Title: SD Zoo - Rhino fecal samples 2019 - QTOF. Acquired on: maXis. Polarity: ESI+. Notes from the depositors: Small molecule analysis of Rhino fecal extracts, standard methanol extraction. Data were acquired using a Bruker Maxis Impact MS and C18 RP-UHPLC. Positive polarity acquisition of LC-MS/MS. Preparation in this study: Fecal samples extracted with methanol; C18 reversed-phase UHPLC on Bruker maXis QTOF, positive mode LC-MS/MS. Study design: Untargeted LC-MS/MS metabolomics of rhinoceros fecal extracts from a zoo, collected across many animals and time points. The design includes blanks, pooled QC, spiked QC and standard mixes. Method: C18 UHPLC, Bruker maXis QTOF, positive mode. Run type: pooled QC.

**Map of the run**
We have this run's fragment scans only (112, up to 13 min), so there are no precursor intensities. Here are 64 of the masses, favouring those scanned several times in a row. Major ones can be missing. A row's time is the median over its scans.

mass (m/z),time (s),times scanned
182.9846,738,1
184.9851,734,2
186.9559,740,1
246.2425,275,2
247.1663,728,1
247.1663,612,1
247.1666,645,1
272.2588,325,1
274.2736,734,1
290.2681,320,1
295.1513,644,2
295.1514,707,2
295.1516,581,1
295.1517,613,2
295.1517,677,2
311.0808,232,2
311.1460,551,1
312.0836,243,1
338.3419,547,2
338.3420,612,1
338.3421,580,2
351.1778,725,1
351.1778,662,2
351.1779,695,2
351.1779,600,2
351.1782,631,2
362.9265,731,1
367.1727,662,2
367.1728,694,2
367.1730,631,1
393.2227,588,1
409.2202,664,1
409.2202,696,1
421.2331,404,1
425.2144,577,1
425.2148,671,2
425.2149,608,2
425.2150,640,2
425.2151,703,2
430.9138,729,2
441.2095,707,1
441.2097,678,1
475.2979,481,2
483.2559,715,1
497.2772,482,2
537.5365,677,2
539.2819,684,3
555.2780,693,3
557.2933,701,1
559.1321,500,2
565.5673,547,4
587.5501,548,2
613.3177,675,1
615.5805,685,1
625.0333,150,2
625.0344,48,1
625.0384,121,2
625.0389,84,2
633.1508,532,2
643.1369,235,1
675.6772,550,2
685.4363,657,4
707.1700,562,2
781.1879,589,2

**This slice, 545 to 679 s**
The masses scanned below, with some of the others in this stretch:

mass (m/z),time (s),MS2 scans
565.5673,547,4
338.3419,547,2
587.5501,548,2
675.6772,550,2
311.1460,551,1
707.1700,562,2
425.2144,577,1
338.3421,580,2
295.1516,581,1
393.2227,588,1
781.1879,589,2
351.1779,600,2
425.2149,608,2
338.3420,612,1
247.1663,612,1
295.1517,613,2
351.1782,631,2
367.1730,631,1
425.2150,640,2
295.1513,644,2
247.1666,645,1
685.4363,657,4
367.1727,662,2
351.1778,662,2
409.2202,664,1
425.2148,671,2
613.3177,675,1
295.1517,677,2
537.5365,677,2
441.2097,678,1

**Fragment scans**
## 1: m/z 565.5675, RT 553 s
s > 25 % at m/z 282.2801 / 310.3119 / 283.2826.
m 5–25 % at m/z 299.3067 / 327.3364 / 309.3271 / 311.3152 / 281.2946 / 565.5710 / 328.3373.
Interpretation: Likely N-[2-(hexadecanoylamino)ethyl]octadecanamide, CCCCCCCCCCCCCCCCCC(=O)NCCNC(=O)CCCCCCCCCCCCCCC or a close isomer (C36H72N2O2, [M+H]+). Estimated probability 0.72.
Peak assignments:
  281.2946 C18H37N2+
  282.2801 C18H36NO+
  299.3067 C18H39N2O+
  309.3271 C20H41N2+
  327.3364 C20H43N2O+

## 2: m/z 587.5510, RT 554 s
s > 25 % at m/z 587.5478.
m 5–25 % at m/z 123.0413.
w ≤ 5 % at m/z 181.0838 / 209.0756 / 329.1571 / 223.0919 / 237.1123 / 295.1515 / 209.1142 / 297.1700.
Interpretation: Comes out with scan 1, and the two masses fit one molecule, C36H72N2O2, as [M+H]+ there and [M+Na]+ here. That would make the ion C36H72N2NaO2+.

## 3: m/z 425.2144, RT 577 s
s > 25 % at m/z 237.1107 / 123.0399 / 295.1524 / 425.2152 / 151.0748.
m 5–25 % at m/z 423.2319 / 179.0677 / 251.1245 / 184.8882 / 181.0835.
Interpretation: C20H34NaO8+; most likely C20H34O8 as [M+Na]+. No structure assigned. Estimated probability 0.88.
Peak assignments:
  151.0748 C9H11O2+
  251.1245 C12H20NaO4+ loss of C8H14O4
  425.2152 C20H34NaO8+ precursor

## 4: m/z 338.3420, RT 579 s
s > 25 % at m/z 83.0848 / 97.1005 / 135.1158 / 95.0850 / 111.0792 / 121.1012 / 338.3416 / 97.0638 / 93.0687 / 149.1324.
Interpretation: C22H44NO+; most likely C22H43NO as [M+H]+. No structure assigned. Estimated probability 0.96. Class: Fatty Acyls.
Peak assignments:
  83.0848 C6H11+
  93.0687 C7H9+
  95.0850 C7H11+
  97.0638 C6H9O+
  97.1005 C7H13+
  111.0792 C7H11O+
  121.1012 C9H13+
  135.1158 C10H15+
  149.1324 C11H17+
  338.3416 C22H44NO+ precursor

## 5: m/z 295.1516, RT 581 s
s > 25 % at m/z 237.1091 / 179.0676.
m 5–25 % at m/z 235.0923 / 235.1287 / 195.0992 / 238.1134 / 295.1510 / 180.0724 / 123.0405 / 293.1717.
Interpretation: Best ion formula, uncertain: C14H24NaO5+. Estimated probability 0.80.
Chance of each structure for C14H24O5 [M+Na]+:
  1,2-bis[(4S)-2,2-dimethyl-1,3-dioxolan-4-yl]but-3-en-2-ol, C=CC(O)(CC1COC(C)(C)O1)C1COC(C)(C)O1 16%
  none of these 84%
Peak assignments:
  235.0923 C11H16NaO4+ loss of C3H8O

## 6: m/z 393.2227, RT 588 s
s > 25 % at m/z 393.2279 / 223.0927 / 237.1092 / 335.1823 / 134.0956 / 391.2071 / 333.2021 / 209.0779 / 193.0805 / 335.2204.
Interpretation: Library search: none. No confident formula. Mass differences fit C2H4O2 to 333.2021. By mass alone: 134.0956 C9H12N+.

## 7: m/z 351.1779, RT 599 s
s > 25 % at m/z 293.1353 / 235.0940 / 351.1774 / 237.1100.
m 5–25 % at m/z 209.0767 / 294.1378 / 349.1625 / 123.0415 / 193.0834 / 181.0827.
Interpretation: C17H28NaO6+; most likely C17H28O6 as [M+Na]+. No structure assigned. Estimated probability 0.82.
Peak assignments:
  235.0940 C11H16NaO4+ loss of C6H12O2
  351.1774 C17H28NaO6+ precursor

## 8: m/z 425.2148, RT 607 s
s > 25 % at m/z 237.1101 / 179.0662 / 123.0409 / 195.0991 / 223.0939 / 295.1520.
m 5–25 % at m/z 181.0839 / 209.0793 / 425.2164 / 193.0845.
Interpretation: C20H34NaO8+; most likely C20H34O8 as [M+Na]+. No structure assigned. Estimated probability 0.88.
Peak assignments:
  193.0845 C11H13O3+
  425.2164 C20H34NaO8+ precursor

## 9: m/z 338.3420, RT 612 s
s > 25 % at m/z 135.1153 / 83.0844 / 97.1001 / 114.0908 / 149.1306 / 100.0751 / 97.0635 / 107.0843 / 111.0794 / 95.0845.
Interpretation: C22H44NO+; most likely C22H43NO as [M+H]+. No structure assigned. Estimated probability 0.94. Class: Fatty Acyls.
Peak assignments:
  83.0844 C6H11+
  95.0845 C7H11+
  97.0635 C6H9O+
  97.1001 C7H13+
  100.0751 C5H10NO+
  107.0843 C8H11+
  111.0794 C7H11O+
  114.0908 C6H12NO+
  135.1153 C10H15+
  149.1306 C11H17+

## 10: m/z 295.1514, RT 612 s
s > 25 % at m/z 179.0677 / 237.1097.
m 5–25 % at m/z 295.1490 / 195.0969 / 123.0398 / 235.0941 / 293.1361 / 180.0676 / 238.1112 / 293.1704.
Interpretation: Best ion formula, uncertain: C14H24NaO5+. Estimated probability 0.80.
Chance of each structure for C14H24O5 [M+Na]+:
  1,2-bis[(4S)-2,2-dimethyl-1,3-dioxolan-4-yl]but-3-en-2-ol, C=CC(O)(CC1COC(C)(C)O1)C1COC(C)(C)O1 16%
  none of these 84%
Peak assignments:
  235.0941 C11H16NaO4+ loss of C3H8O

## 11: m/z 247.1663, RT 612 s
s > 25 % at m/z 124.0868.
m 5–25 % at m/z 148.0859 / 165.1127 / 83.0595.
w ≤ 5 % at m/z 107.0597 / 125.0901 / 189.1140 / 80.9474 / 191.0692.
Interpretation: Best ion formula, uncertain: C12H19N6+. Estimated probability 0.74.
Peak assignments:
  83.0595 C4H7N2+ loss of C8H12N4
  107.0597 C6H7N2+ loss of C6H12N4
  124.0868 C6H10N3+ loss of C6H9N3
  148.0859 C8H10N3+ loss of C4H9N3
  165.1127 C8H13N4+ loss of C4H6N2

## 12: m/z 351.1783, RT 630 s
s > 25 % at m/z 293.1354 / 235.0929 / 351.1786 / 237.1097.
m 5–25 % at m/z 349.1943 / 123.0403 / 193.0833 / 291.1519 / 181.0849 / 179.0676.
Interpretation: C17H28NaO6+; most likely C17H28O6 as [M+Na]+. No structure assigned. Estimated probability 0.82.
Peak assignments:
  193.0833 C9H14NaO3+ loss of C8H14O3
  235.0929 C11H16NaO4+ loss of C6H12O2
  351.1786 C17H28NaO6+ precursor

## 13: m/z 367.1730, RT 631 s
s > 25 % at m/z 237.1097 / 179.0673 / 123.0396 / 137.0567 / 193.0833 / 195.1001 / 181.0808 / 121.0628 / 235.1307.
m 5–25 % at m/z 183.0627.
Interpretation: C17H28NaO7+; most likely C17H28O7 as [M+Na]+. No structure assigned. Estimated probability 0.81.
Peak assignments:
  121.0628 C6H10NaO+
  137.0567 C6H10NaO2+
  183.0627 C7H12NaO4+ loss of C10H16O3
  193.0833 C9H14NaO3+ loss of C8H14O4

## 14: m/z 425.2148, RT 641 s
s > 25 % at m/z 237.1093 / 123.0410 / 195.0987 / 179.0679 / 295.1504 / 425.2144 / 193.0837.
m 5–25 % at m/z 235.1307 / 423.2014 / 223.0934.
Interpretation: C20H34NaO8+; most likely C20H34O8 as [M+Na]+. No structure assigned. Estimated probability 0.89.
Peak assignments:
  223.0934 C10H16NaO4+
  425.2144 C20H34NaO8+ precursor

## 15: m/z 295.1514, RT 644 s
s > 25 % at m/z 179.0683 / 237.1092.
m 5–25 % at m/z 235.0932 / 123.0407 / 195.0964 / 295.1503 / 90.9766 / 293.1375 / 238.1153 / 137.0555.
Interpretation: Best ion formula, uncertain: C14H24NaO5+. Estimated probability 0.80.
Chance of each structure for C14H24O5 [M+Na]+:
  1,2-bis[(4S)-2,2-dimethyl-1,3-dioxolan-4-yl]but-3-en-2-ol, C=CC(O)(CC1COC(C)(C)O1)C1COC(C)(C)O1 16%
  none of these 84%
Peak assignments:
  137.0555 C6H10NaO2+ loss of C8H14O3
  235.0932 C11H16NaO4+ loss of C3H8O

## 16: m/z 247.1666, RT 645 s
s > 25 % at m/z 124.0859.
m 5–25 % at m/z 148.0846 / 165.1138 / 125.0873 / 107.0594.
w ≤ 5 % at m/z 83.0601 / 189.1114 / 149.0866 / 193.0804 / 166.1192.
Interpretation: Best ion formula, uncertain: C12H19N6+. Estimated probability 0.74.
Peak assignments:
  83.0601 C4H7N2+ loss of C8H12N4
  107.0594 C6H7N2+ loss of C6H12N4
  124.0859 C6H10N3+ loss of C6H9N3
  165.1138 C8H13N4+ loss of C4H6N2

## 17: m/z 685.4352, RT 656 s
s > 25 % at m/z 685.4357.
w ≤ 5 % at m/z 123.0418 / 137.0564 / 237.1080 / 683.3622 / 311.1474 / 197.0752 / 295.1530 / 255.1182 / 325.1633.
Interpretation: Best ion formula, uncertain: C42H63NaO4P+. Another ion of the same compound would help confirm this.

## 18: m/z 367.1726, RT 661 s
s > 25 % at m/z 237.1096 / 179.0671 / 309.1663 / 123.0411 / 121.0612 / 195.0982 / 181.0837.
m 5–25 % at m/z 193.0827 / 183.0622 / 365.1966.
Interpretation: C17H28NaO7+; most likely C17H28O7 as [M+Na]+. No structure assigned. A better scan would help confirm this. Estimated probability 0.76.
Peak assignments:
  121.0612 C6H10NaO+
  183.0622 C7H12NaO4+ loss of C10H16O3
  193.0827 C9H14NaO3+ loss of C8H14O4

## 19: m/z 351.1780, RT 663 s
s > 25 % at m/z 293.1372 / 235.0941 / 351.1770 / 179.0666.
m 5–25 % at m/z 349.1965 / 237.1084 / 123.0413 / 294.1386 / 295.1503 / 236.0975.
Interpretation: C17H28NaO6+; most likely C17H28O6 as [M+Na]+. No structure assigned. Estimated probability 0.83.
Peak assignments:
  235.0941 C11H16NaO4+ loss of C6H12O2
  351.1770 C17H28NaO6+ precursor

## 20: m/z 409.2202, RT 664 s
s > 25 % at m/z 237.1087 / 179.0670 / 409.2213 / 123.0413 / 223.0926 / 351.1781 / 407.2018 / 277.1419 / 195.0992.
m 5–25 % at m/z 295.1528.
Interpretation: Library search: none. Candidate ion formulas, none certain: C20H34NaO7+, score 0.16.

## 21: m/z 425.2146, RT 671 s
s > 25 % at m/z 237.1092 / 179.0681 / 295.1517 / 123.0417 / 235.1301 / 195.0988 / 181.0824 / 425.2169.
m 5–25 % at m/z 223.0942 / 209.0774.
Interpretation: C20H34NaO8+; most likely C20H34O8 as [M+Na]+. No structure assigned. Estimated probability 0.89.

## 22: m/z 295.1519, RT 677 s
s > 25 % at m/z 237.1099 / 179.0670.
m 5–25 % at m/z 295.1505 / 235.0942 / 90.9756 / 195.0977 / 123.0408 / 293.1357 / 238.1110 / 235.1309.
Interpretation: Best ion formula, uncertain: C14H24NaO5+. Estimated probability 0.80.
Chance of each structure for C14H24O5 [M+Na]+:
  1,2-bis[(4S)-2,2-dimethyl-1,3-dioxolan-4-yl]but-3-en-2-ol, C=CC(O)(CC1COC(C)(C)O1)C1COC(C)(C)O1 16%
  none of these 84%
Peak assignments:
  235.0942 C11H16NaO4+ loss of C3H8O

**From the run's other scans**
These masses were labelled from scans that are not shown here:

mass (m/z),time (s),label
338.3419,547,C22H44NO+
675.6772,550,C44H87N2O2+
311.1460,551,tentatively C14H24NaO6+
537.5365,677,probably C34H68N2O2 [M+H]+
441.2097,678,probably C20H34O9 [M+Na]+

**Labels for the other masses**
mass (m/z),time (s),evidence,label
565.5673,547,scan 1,"likely N-[2-(hexadecanoylamino)ethyl]octadecanamide or an isomer, C36H72N2O2 [M+H]+, usually a lab contaminant"
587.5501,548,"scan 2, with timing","probably [M+Na]+ of the molecule that gives 565.5673 (likely N-[2-(hexadecanoylamino)ethyl]octadecanamide or an isomer), usually a lab contaminant"
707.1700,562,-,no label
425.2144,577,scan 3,probably C20H34O8 [M+Na]+
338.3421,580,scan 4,probably C22H43NO [M+H]+
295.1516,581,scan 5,tentatively C14H24NaO5+
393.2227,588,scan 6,no label
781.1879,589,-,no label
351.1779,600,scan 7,probably C17H28O6 [M+Na]+
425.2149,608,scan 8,probably C20H34O8 [M+Na]+
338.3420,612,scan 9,probably C22H43NO [M+H]+
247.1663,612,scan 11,tentatively C12H19N6+
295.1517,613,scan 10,tentatively C14H24NaO5+
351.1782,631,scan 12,probably C17H28O6 [M+Na]+
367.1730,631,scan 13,probably C17H28O7 [M+Na]+
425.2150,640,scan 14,probably C20H34O8 [M+Na]+
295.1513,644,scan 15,tentatively C14H24NaO5+
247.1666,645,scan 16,tentatively C12H19N6+
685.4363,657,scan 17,tentatively C42H63NaO4P+
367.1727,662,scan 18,probably C17H28O7 [M+Na]+
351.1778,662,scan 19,probably C17H28O6 [M+Na]+
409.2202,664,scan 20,no label
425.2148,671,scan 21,probably C20H34O8 [M+Na]+
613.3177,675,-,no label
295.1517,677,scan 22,tentatively C14H24NaO5+

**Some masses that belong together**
- At 547 s, 2 masses probably come from one molecule, likely N-[2-(hexadecanoylamino)ethyl]octadecanamide or an isomer (C36H72N2O2), usually a lab contaminant: 565.5673 [M+H]+ and 587.5501 [M+Na]+.